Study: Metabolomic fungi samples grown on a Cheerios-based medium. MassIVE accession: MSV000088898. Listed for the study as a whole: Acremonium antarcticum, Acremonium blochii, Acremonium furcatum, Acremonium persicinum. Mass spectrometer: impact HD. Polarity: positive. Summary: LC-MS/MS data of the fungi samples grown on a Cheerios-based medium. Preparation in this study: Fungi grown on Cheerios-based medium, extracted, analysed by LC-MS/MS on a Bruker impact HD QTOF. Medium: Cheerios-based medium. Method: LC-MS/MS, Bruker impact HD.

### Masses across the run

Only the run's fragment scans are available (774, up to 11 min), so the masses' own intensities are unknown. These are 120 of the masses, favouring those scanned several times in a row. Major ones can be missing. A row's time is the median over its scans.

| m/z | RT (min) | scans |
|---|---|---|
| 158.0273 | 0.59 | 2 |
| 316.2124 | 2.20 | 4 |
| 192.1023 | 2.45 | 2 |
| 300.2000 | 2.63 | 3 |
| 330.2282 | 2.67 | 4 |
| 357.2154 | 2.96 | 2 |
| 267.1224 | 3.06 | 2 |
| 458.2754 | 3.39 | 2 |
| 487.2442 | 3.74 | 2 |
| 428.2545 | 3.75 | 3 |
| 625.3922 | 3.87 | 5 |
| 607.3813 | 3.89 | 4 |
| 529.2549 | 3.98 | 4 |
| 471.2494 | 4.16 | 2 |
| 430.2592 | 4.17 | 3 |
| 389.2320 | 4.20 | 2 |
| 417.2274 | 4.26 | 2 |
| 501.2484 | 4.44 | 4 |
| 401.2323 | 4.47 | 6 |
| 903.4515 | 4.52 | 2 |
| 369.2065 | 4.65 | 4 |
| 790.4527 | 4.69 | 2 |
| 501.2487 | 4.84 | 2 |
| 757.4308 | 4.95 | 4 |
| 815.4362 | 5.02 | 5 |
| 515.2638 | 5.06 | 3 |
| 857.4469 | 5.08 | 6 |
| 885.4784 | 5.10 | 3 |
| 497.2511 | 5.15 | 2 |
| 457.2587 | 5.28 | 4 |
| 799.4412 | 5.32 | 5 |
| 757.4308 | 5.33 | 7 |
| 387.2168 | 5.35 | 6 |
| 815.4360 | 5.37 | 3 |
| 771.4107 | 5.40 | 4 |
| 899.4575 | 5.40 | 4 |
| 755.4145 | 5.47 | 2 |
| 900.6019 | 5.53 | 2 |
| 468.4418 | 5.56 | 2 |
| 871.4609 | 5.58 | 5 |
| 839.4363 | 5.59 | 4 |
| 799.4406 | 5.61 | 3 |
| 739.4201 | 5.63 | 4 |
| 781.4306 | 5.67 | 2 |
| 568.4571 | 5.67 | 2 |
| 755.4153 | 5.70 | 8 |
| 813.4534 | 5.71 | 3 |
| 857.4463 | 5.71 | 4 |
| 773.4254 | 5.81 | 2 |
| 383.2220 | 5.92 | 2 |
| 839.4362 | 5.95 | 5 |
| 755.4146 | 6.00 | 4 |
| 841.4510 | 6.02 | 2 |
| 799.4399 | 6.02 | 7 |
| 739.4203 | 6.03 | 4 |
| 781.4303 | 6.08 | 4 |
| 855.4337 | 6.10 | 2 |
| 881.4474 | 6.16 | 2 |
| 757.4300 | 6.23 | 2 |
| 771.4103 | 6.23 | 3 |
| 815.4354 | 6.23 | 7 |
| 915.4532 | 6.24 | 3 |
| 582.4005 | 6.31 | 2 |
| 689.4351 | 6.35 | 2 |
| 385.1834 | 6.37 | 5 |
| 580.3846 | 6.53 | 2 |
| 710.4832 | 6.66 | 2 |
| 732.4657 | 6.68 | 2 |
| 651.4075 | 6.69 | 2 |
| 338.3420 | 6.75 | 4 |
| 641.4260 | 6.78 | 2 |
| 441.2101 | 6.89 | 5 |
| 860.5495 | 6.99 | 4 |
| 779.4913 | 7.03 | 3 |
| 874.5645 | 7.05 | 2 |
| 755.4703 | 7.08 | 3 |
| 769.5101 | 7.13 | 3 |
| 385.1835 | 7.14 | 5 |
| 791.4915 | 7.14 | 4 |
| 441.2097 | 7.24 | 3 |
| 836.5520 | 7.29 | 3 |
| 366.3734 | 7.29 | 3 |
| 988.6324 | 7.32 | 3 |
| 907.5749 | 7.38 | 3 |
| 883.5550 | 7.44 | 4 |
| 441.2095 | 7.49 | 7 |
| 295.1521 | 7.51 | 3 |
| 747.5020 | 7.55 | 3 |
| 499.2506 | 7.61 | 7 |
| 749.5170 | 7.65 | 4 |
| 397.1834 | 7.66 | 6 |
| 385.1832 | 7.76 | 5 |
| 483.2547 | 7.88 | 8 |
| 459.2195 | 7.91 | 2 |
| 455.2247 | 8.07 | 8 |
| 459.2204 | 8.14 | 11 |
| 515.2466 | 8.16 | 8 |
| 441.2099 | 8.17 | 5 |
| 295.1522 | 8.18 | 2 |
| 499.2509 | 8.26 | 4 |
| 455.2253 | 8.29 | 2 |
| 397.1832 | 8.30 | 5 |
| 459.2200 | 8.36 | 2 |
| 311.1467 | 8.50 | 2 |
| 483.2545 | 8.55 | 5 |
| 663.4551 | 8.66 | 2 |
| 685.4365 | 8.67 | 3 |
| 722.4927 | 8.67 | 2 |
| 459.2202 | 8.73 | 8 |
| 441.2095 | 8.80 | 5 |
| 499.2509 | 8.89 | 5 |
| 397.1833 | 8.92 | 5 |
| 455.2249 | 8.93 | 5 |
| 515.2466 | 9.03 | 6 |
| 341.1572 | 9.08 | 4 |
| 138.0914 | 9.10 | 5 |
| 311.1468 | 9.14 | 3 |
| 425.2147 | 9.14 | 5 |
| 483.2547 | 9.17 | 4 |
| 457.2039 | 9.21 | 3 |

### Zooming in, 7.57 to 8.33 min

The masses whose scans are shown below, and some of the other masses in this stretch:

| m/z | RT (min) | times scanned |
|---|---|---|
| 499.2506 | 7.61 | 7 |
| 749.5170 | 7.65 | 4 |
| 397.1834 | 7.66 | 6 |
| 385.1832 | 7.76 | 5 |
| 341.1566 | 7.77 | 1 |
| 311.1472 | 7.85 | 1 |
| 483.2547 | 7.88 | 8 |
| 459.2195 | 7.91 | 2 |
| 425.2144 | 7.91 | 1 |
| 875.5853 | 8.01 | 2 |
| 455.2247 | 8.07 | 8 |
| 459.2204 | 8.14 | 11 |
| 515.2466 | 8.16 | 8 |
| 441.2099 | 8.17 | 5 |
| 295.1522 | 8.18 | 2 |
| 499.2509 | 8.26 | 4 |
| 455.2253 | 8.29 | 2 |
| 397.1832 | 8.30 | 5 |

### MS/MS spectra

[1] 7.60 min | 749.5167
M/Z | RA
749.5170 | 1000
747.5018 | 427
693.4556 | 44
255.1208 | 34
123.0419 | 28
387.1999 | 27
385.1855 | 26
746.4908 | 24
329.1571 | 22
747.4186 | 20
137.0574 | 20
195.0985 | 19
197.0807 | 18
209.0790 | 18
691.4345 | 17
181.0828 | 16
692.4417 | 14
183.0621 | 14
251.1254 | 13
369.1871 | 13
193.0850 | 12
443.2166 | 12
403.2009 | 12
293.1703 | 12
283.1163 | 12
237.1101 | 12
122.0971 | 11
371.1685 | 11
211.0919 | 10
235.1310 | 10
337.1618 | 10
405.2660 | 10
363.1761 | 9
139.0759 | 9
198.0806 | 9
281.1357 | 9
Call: Neutral losses: C4H8 to 693.4556. Ranked ion formulas (unconfirmed): C41H74NaO10+ 0.13. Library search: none.

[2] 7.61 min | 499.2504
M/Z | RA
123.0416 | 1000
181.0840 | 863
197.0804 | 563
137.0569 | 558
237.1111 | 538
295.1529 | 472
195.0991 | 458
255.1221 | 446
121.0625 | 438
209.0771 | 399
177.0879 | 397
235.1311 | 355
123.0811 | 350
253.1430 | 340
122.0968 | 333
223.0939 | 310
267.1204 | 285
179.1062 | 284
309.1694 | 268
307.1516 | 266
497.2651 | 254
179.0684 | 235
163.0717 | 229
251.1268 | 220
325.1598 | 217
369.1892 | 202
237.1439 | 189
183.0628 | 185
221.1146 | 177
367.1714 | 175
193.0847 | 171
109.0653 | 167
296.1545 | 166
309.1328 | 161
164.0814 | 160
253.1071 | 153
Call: By mass alone: 123.0811 C8H11O+, 122.0968 C8H12N+, 109.0653 C7H9O+. Formula: undetermined. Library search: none.

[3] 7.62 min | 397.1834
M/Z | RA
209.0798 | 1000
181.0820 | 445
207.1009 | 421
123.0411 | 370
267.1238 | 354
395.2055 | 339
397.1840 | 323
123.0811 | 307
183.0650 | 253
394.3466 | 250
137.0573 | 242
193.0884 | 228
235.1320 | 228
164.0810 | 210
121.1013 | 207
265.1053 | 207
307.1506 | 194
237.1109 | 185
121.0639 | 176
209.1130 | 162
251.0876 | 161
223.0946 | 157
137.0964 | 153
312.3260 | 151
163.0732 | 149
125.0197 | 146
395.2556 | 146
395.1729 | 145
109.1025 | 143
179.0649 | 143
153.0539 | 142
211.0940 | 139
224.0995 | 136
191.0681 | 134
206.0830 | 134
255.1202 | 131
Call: Tentative composition C18H30NaO8+. A better scan would help confirm this.
Fragment ions: 397.1840 = C18H30NaO8+ (precursor) | 307.1506 = C15H24NaO5+ loss of C3H6O3 | 267.1238 = C14H19O5+ | 265.1053 = C12H18NaO5+ | 251.0876 = C11H16NaO5+ | 235.1320 = C14H19O3+ | 211.0940 = C9H16NaO4+ | 209.1130 = C10H18NaO3+ | 209.0798 = C11H13O4+ | 207.1009 = C12H15O3+ | 191.0681 = C9H12NaO3+ | 183.0650 = C9H11O4+ | 181.0820 = C8H14NaO3+ | 163.0732 = C8H12NaO2+ | 153.0539 = C8H9O3+ | 137.0964 = C9H13O+ | 137.0573 = C6H10NaO2+ | 125.0197 = C4H6NaO3+ | 123.0811 = C8H11O+ | 121.1013 = C9H13+ | 121.0639 = C8H9O+

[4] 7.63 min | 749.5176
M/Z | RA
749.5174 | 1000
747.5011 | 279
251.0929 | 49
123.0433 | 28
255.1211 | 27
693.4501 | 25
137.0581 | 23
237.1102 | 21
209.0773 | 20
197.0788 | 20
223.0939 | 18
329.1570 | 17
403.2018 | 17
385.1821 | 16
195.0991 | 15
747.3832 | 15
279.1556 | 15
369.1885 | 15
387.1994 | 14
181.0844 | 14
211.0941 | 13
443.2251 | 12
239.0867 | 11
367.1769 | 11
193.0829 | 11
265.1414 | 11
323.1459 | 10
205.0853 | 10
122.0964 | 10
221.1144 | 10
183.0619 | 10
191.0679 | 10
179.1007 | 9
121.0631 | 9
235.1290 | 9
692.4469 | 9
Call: Ranked ion formulas (unconfirmed): C41H74NaO10+ 0.14. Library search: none.

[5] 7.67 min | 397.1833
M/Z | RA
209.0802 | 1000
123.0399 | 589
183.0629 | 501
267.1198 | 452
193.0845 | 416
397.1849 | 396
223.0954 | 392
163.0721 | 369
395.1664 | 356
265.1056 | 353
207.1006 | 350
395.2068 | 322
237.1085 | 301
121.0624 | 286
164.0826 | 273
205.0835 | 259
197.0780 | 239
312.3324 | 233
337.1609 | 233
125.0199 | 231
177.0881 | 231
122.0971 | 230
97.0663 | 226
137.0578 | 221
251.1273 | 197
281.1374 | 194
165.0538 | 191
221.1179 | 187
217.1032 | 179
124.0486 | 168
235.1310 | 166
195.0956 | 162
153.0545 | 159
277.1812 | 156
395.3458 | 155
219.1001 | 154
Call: Tentative composition C18H30NaO8+. A better scan would help confirm this.
Fragment ions: 397.1849 = C18H30NaO8+ (precursor) | 337.1609 = C16H26NaO6+ loss of C2H4O2 | 277.1812 = C17H25O3+ | 265.1056 = C12H18NaO5+ | 251.1273 = C14H19O4+ | 237.1085 = C11H18NaO4+ | 235.1310 = C12H20NaO3+ | 221.1179 = C13H17O3+ | 219.1001 = C11H16NaO3+ | 217.1032 = C8H18NaO5+ | 209.0802 = C11H13O4+ | 207.1006 = C12H15O3+ | 205.0835 = C10H14NaO3+ | 197.0780 = C8H14NaO4+ | 183.0629 = C7H12NaO4+ | 177.0881 = C9H14NaO2+ | 165.0538 = C9H9O3+ | 163.0721 = C8H12NaO2+ | 153.0545 = C8H9O3+ | 137.0578 = C6H10NaO2+ | 125.0199 = C4H6NaO3+ | 121.0624 = C6H10NaO+

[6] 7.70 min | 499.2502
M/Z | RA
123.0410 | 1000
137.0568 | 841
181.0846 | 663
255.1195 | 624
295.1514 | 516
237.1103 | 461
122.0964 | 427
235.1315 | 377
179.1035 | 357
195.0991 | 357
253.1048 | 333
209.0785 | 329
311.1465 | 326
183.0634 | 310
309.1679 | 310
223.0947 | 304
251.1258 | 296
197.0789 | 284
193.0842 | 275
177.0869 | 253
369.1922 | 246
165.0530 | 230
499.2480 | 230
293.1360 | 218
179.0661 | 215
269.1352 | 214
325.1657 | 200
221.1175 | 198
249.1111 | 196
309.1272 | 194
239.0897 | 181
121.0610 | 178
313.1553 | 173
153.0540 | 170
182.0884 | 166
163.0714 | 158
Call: By mass alone: 122.0964 C8H12N+. Ranked ion formulas (unconfirmed): C23H40NaO10+ 0.08. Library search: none.

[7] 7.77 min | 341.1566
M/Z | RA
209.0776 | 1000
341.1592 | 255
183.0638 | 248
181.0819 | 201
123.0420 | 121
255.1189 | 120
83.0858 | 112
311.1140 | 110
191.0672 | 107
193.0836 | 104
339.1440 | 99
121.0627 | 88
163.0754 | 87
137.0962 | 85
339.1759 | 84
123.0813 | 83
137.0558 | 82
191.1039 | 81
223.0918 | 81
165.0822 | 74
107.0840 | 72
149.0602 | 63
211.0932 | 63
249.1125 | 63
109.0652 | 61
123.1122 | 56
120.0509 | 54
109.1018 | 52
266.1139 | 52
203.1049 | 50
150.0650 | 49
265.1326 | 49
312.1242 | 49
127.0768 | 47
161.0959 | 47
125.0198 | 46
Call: Tentative composition C15H26NaO7+. The call may need more than this one scan.
Fragment ions: 341.1592 = C15H26NaO7+ (precursor) | 255.1189 = C11H20NaO5+ loss of C4H6O2 | 249.1125 = C14H17O4+ | 223.0918 = C10H16NaO4+ | 211.0932 = C9H16NaO4+ | 209.0776 = C9H14NaO4+ | 193.0836 = C9H14NaO3+ | 191.1039 = C10H16NaO2+ | 191.0672 = C9H12NaO3+ | 181.0819 = C8H14NaO3+ | 163.0754 = C10H11O2+ | 161.0959 = C11H13O+ | 149.0602 = C9H9O2+ | 137.0962 = C9H13O+ | 137.0558 = C6H10NaO2+ | 125.0198 = C4H6NaO3+ | 123.0813 = C8H11O+ | 121.0627 = C6H10NaO+ | 109.1018 = C8H13+ | 109.0652 = C7H9O+ | 83.0858 = C6H11+

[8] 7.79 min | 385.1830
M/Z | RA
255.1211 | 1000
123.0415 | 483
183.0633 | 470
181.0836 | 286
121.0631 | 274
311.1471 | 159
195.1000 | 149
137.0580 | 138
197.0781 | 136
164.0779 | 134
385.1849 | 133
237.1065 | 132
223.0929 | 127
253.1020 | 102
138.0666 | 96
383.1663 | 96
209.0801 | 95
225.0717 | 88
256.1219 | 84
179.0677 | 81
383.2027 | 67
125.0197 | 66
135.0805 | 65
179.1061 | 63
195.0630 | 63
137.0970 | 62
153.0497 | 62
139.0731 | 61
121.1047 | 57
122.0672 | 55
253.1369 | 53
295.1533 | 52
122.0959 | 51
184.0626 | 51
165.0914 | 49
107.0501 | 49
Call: Tentative composition C17H30NaO8+.
Fragment ions: 385.1849 = C17H30NaO8+ (precursor) | 253.1020 = C11H18NaO5+ | 225.0717 = C9H14NaO5+ | 223.0929 = C10H16NaO4+ | 209.0801 = C11H13O4+ | 197.0781 = C8H14NaO4+ | 195.0630 = C8H12NaO4+ | 181.0836 = C8H14NaO3+ | 179.1061 = C11H15O2+ | 179.0677 = C8H12NaO3+ | 165.0914 = C10H13O2+ | 139.0731 = C6H12NaO2+ | 137.0970 = C9H13O+ | 135.0805 = C9H11O+ | 125.0197 = C4H6NaO3+ | 121.0631 = C6H10NaO+ | 107.0501 = C7H7O+

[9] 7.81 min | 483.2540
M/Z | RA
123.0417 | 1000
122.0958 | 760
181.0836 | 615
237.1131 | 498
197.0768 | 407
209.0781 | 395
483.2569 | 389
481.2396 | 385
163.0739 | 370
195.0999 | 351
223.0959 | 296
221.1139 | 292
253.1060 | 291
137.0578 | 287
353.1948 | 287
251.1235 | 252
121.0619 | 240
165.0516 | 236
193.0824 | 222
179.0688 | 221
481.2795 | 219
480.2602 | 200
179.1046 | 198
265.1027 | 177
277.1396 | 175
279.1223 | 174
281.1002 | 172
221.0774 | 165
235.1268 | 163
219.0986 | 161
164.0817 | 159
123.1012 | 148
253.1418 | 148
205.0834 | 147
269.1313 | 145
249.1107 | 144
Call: Tentative composition C23H40NaO9+. A better scan would help confirm this.
Fragment ions: 483.2569 = C23H40NaO9+ (precursor) | 281.1002 = C12H18NaO6+ | 277.1396 = C14H22NaO4+ | 251.1235 = C12H20NaO4+ | 237.1131 = C13H17O4+ | 223.0959 = C12H15O4+ | 221.1139 = C11H18NaO3+ | 221.0774 = C10H14NaO4+ | 219.0986 = C11H16NaO3+ | 209.0781 = C9H14NaO4+ | 205.0834 = C10H14NaO3+ | 197.0768 = C8H14NaO4+ | 193.0824 = C9H14NaO3+ | 181.0836 = C8H14NaO3+ | 179.1046 = C9H16NaO2+ | 165.0516 = C7H10NaO3+ | 137.0578 = C6H10NaO2+ | 121.0619 = C6H10NaO+

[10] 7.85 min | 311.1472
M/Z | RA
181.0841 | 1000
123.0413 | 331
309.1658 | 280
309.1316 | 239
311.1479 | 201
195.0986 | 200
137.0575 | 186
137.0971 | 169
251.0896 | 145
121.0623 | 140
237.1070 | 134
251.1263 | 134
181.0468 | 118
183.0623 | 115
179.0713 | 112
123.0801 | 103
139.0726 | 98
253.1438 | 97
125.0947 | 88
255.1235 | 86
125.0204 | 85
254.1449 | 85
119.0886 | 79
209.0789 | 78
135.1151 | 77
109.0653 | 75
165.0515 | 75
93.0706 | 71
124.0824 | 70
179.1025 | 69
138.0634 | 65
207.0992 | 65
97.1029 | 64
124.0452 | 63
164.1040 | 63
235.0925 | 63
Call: Tentative composition C14H24NaO6+. The call may need more than this one scan.
Fragment ions: 311.1479 = C14H24NaO6+ (precursor) | 255.1235 = C13H19O5+ | 253.1438 = C14H21O4+ | 251.0896 = C11H16NaO5+ loss of C3H8O | 235.0925 = C11H16NaO4+ loss of C3H8O2 | 207.0992 = C10H16NaO3+ | 195.0986 = C9H16NaO3+ | 183.0623 = C7H12NaO4+ | 181.0468 = C7H10NaO4+ | 179.1025 = C9H16NaO2+ | 165.0515 = C7H10NaO3+ | 139.0726 = C6H12NaO2+ | 137.0575 = C6H10NaO2+ | 125.0947 = C8H13O+ | 125.0204 = C4H6NaO3+ | 123.0801 = C8H11O+ | 121.0623 = C6H10NaO+ | 109.0653 = C7H9O+ | 93.0706 = C7H9+

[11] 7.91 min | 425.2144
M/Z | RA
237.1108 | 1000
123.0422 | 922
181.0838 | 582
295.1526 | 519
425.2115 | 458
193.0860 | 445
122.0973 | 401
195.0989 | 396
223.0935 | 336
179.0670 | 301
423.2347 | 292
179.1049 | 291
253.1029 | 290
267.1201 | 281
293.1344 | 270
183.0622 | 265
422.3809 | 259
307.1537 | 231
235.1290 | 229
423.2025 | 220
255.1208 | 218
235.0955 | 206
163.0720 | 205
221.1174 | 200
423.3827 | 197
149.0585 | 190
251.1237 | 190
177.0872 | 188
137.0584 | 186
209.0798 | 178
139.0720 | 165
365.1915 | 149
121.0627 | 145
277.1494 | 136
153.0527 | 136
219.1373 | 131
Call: Ion C20H34NaO8+, likely [M+Na]+ of C20H34O8; structure open.
Fragment ions: 425.2115 = C20H34NaO8+ (precursor) | 365.1915 = C18H30NaO6+ loss of C2H4O2 | 307.1537 = C17H23O5+ | 293.1344 = C14H22NaO5+ | 253.1029 = C11H18NaO5+ | 251.1237 = C12H20NaO4+ | 235.1290 = C12H20NaO3+ | 235.0955 = C11H16NaO4+ | 223.0935 = C10H16NaO4+ | 221.1174 = C13H17O3+ | 219.1373 = C14H19O2+ | 209.0798 = C11H13O4+ | 195.0989 = C9H16NaO3+ | 193.0860 = C11H13O3+ | 183.0622 = C7H12NaO4+ | 181.0838 = C8H14NaO3+ | 179.0670 = C8H12NaO3+ | 177.0872 = C9H14NaO2+ | 163.0720 = C8H12NaO2+ | 153.0527 = C6H10NaO3+ | 149.0585 = C9H9O2+ | 139.0720 = C6H12NaO2+ | 137.0584 = C8H9O2+ | 121.0627 = C6H10NaO+

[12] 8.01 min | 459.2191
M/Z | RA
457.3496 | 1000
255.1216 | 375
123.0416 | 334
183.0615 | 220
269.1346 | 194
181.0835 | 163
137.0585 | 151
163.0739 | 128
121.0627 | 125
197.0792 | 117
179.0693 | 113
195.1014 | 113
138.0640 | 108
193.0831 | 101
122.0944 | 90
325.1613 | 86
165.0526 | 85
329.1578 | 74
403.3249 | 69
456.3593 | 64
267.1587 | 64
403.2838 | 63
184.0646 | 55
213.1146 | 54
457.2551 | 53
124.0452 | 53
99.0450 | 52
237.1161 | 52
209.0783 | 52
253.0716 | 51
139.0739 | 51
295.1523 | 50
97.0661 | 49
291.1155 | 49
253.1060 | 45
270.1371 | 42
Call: Reads as magnesium adduct ion (MgC16H38N3O8Cl+).

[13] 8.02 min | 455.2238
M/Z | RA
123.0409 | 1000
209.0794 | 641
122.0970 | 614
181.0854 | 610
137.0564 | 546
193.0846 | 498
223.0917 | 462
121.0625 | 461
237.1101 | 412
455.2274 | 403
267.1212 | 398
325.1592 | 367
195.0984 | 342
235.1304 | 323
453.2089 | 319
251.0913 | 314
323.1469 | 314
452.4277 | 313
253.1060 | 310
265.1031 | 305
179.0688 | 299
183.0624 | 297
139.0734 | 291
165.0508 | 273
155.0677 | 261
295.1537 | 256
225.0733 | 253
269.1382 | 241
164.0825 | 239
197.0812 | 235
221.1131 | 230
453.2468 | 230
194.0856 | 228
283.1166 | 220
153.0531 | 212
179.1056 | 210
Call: Ion C21H36NaO9+, likely [M+Na]+ of C21H36O9; structure open. A better scan would help confirm this.
Fragment ions: 455.2274 = C21H36NaO9+ (precursor) | 325.1592 = C15H26NaO6+ | 323.1469 = C15H24NaO6+ | 295.1537 = C16H23O5+ | 269.1382 = C14H21O5+ | 265.1031 = C12H18NaO5+ | 223.0917 = C10H16NaO4+ | 221.1131 = C11H18NaO3+ | 197.0812 = C10H13O4+ | 195.0984 = C9H16NaO3+ | 183.0624 = C7H12NaO4+ | 181.0854 = C10H13O3+ | 179.1056 = C11H15O2+ | 165.0508 = C7H10NaO3+ | 155.0677 = C6H12NaO3+ | 139.0734 = C6H12NaO2+ | 137.0564 = C6H10NaO2+ | 121.0625 = C6H10NaO+

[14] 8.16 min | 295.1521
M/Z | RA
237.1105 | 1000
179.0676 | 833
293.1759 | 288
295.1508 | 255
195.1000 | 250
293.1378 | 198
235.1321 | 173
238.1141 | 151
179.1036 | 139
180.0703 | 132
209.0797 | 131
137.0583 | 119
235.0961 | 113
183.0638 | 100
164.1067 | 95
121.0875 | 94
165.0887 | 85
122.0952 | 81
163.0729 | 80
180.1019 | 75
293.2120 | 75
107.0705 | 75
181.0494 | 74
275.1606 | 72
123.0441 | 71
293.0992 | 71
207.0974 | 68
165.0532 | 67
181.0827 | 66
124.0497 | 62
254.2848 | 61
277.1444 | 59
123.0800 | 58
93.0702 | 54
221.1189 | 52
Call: Tentative composition C14H24NaO5+.

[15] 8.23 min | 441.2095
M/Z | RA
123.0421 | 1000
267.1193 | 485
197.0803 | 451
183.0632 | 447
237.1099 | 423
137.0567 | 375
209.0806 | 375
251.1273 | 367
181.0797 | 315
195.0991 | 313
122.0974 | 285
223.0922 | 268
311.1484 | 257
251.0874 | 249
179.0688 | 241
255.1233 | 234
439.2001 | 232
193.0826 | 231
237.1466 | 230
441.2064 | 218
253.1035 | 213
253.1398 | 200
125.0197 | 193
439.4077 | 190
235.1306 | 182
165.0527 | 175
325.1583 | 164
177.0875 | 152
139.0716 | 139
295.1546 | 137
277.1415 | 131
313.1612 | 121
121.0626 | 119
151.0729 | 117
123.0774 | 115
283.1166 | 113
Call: Ion C20H34NaO9+, likely [M+Na]+ of C20H34O9; structure open. A better scan would help confirm this.
Fragment ions: 441.2064 = C20H34NaO9+ (precursor) | 311.1484 = C16H23O6+ | 295.1546 = C16H23O5+ | 277.1415 = C14H22NaO4+ | 267.1193 = C12H20NaO5+ | 255.1233 = C13H19O5+ | 253.1398 = C12H22NaO4+ | 253.1035 = C11H18NaO5+ | 251.1273 = C14H19O4+ | 251.0874 = C11H16NaO5+ | 223.0922 = C10H16NaO4+ | 209.0806 = C11H13O4+ | 197.0803 = C10H13O4+ | 195.0991 = C9H16NaO3+ | 193.0826 = C9H14NaO3+ | 183.0632 = C7H12NaO4+ | 177.0875 = C9H14NaO2+ | 165.0527 = C7H10NaO3+ | 151.0729 = C7H12NaO2+ | 139.0716 = C6H12NaO2+ | 137.0567 = C6H10NaO2+ | 125.0197 = C4H6NaO3+ | 123.0774 = C6H12NaO+ | 121.0626 = C6H10NaO+

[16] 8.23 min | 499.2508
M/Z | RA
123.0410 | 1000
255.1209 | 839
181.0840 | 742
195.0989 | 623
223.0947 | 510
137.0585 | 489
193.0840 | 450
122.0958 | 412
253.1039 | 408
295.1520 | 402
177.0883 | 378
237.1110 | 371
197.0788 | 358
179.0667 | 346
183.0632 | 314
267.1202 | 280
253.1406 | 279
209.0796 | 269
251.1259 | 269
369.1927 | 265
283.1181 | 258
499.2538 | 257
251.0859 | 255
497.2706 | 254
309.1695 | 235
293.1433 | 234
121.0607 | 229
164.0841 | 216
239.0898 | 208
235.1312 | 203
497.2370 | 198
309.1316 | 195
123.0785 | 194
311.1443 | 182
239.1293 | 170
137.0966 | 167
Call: By mass alone: 137.0966 C9H13O+, 122.0958 C8H12N+. Formula: undetermined. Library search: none.

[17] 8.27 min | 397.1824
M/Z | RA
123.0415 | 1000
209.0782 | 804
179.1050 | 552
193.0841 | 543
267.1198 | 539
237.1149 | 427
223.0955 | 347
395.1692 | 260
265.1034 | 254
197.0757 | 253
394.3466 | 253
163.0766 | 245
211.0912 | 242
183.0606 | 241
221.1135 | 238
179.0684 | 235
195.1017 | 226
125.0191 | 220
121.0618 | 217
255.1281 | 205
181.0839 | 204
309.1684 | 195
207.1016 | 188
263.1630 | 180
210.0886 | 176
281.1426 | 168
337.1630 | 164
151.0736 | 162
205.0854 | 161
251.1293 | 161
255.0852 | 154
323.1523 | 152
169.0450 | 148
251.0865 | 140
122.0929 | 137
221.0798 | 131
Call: Ion C18H30NaO8+, likely [M+Na]+ of C18H30O8; structure open. A better scan would help confirm this.
Fragment ions: 265.1034 = C12H18NaO5+ | 251.0865 = C11H16NaO5+ | 223.0955 = C12H15O4+ | 221.1135 = C11H18NaO3+ | 209.0782 = C9H14NaO4+ | 207.1016 = C12H15O3+ | 205.0854 = C12H13O3+ | 195.1017 = C11H15O3+ | 181.0839 = C8H14NaO3+ | 151.0736 = C7H12NaO2+ | 121.0618 = C6H10NaO+

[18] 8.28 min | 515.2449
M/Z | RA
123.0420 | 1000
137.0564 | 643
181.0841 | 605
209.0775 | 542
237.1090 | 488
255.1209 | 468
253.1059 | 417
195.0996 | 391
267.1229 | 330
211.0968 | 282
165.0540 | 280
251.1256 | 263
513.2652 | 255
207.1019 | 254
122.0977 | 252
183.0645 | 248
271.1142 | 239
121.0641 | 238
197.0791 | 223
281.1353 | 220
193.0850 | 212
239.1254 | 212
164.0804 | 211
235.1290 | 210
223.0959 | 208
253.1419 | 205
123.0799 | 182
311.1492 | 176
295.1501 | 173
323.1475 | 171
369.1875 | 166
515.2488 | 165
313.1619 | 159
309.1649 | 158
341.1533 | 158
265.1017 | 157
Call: Tentative composition C23H40NaO11+. A better scan would help confirm this.
Fragment ions: 515.2488 = C23H40NaO11+ (precursor) | 369.1875 = C17H30NaO7+ | 323.1475 = C15H24NaO6+ | 311.1492 = C16H23O6+ | 309.1649 = C15H26NaO5+ | 295.1501 = C14H24NaO5+ | 281.1353 = C13H22NaO5+ | 271.1142 = C11H20NaO6+ | 267.1229 = C14H19O5+ | 265.1017 = C21H13+ | 237.1090 = C11H18NaO4+ | 235.1290 = C12H20NaO3+ | 223.0959 = C12H15O4+ | 211.0968 = C11H15O4+ | 209.0775 = C9H14NaO4+ | 207.1019 = C12H15O3+ | 193.0850 = C11H13O3+ | 183.0645 = C9H11O4+ | 165.0540 = C9H9O3+ | 137.0564 = C6H10NaO2+ | 123.0799 = C8H11O+ | 121.0641 = C8H9O+

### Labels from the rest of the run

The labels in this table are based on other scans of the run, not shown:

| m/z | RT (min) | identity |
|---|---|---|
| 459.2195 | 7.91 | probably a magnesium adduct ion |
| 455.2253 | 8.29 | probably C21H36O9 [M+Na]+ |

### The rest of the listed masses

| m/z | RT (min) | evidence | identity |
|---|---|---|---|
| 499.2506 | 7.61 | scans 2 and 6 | unlabelled |
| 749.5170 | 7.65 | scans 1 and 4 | unlabelled |
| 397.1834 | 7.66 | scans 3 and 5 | tentatively C18H30NaO8+ |
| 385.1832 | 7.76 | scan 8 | tentatively C17H30NaO8+ |
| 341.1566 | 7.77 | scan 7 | tentatively C15H26NaO7+ |
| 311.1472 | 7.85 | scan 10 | tentatively C14H24NaO6+ |
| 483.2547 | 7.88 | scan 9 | tentatively C23H40NaO9+ |
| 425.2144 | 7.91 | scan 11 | probably C20H34O8 [M+Na]+ |
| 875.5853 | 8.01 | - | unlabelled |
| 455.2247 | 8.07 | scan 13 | probably C21H36O9 [M+Na]+ |
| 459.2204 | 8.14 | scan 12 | probably a magnesium adduct ion |
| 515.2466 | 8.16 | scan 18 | tentatively C23H40NaO11+ |
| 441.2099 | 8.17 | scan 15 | probably C20H34O9 [M+Na]+ |
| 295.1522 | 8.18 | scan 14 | tentatively C14H24NaO5+ |
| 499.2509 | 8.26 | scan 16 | unlabelled |
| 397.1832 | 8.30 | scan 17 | probably C18H30O8 [M+Na]+ |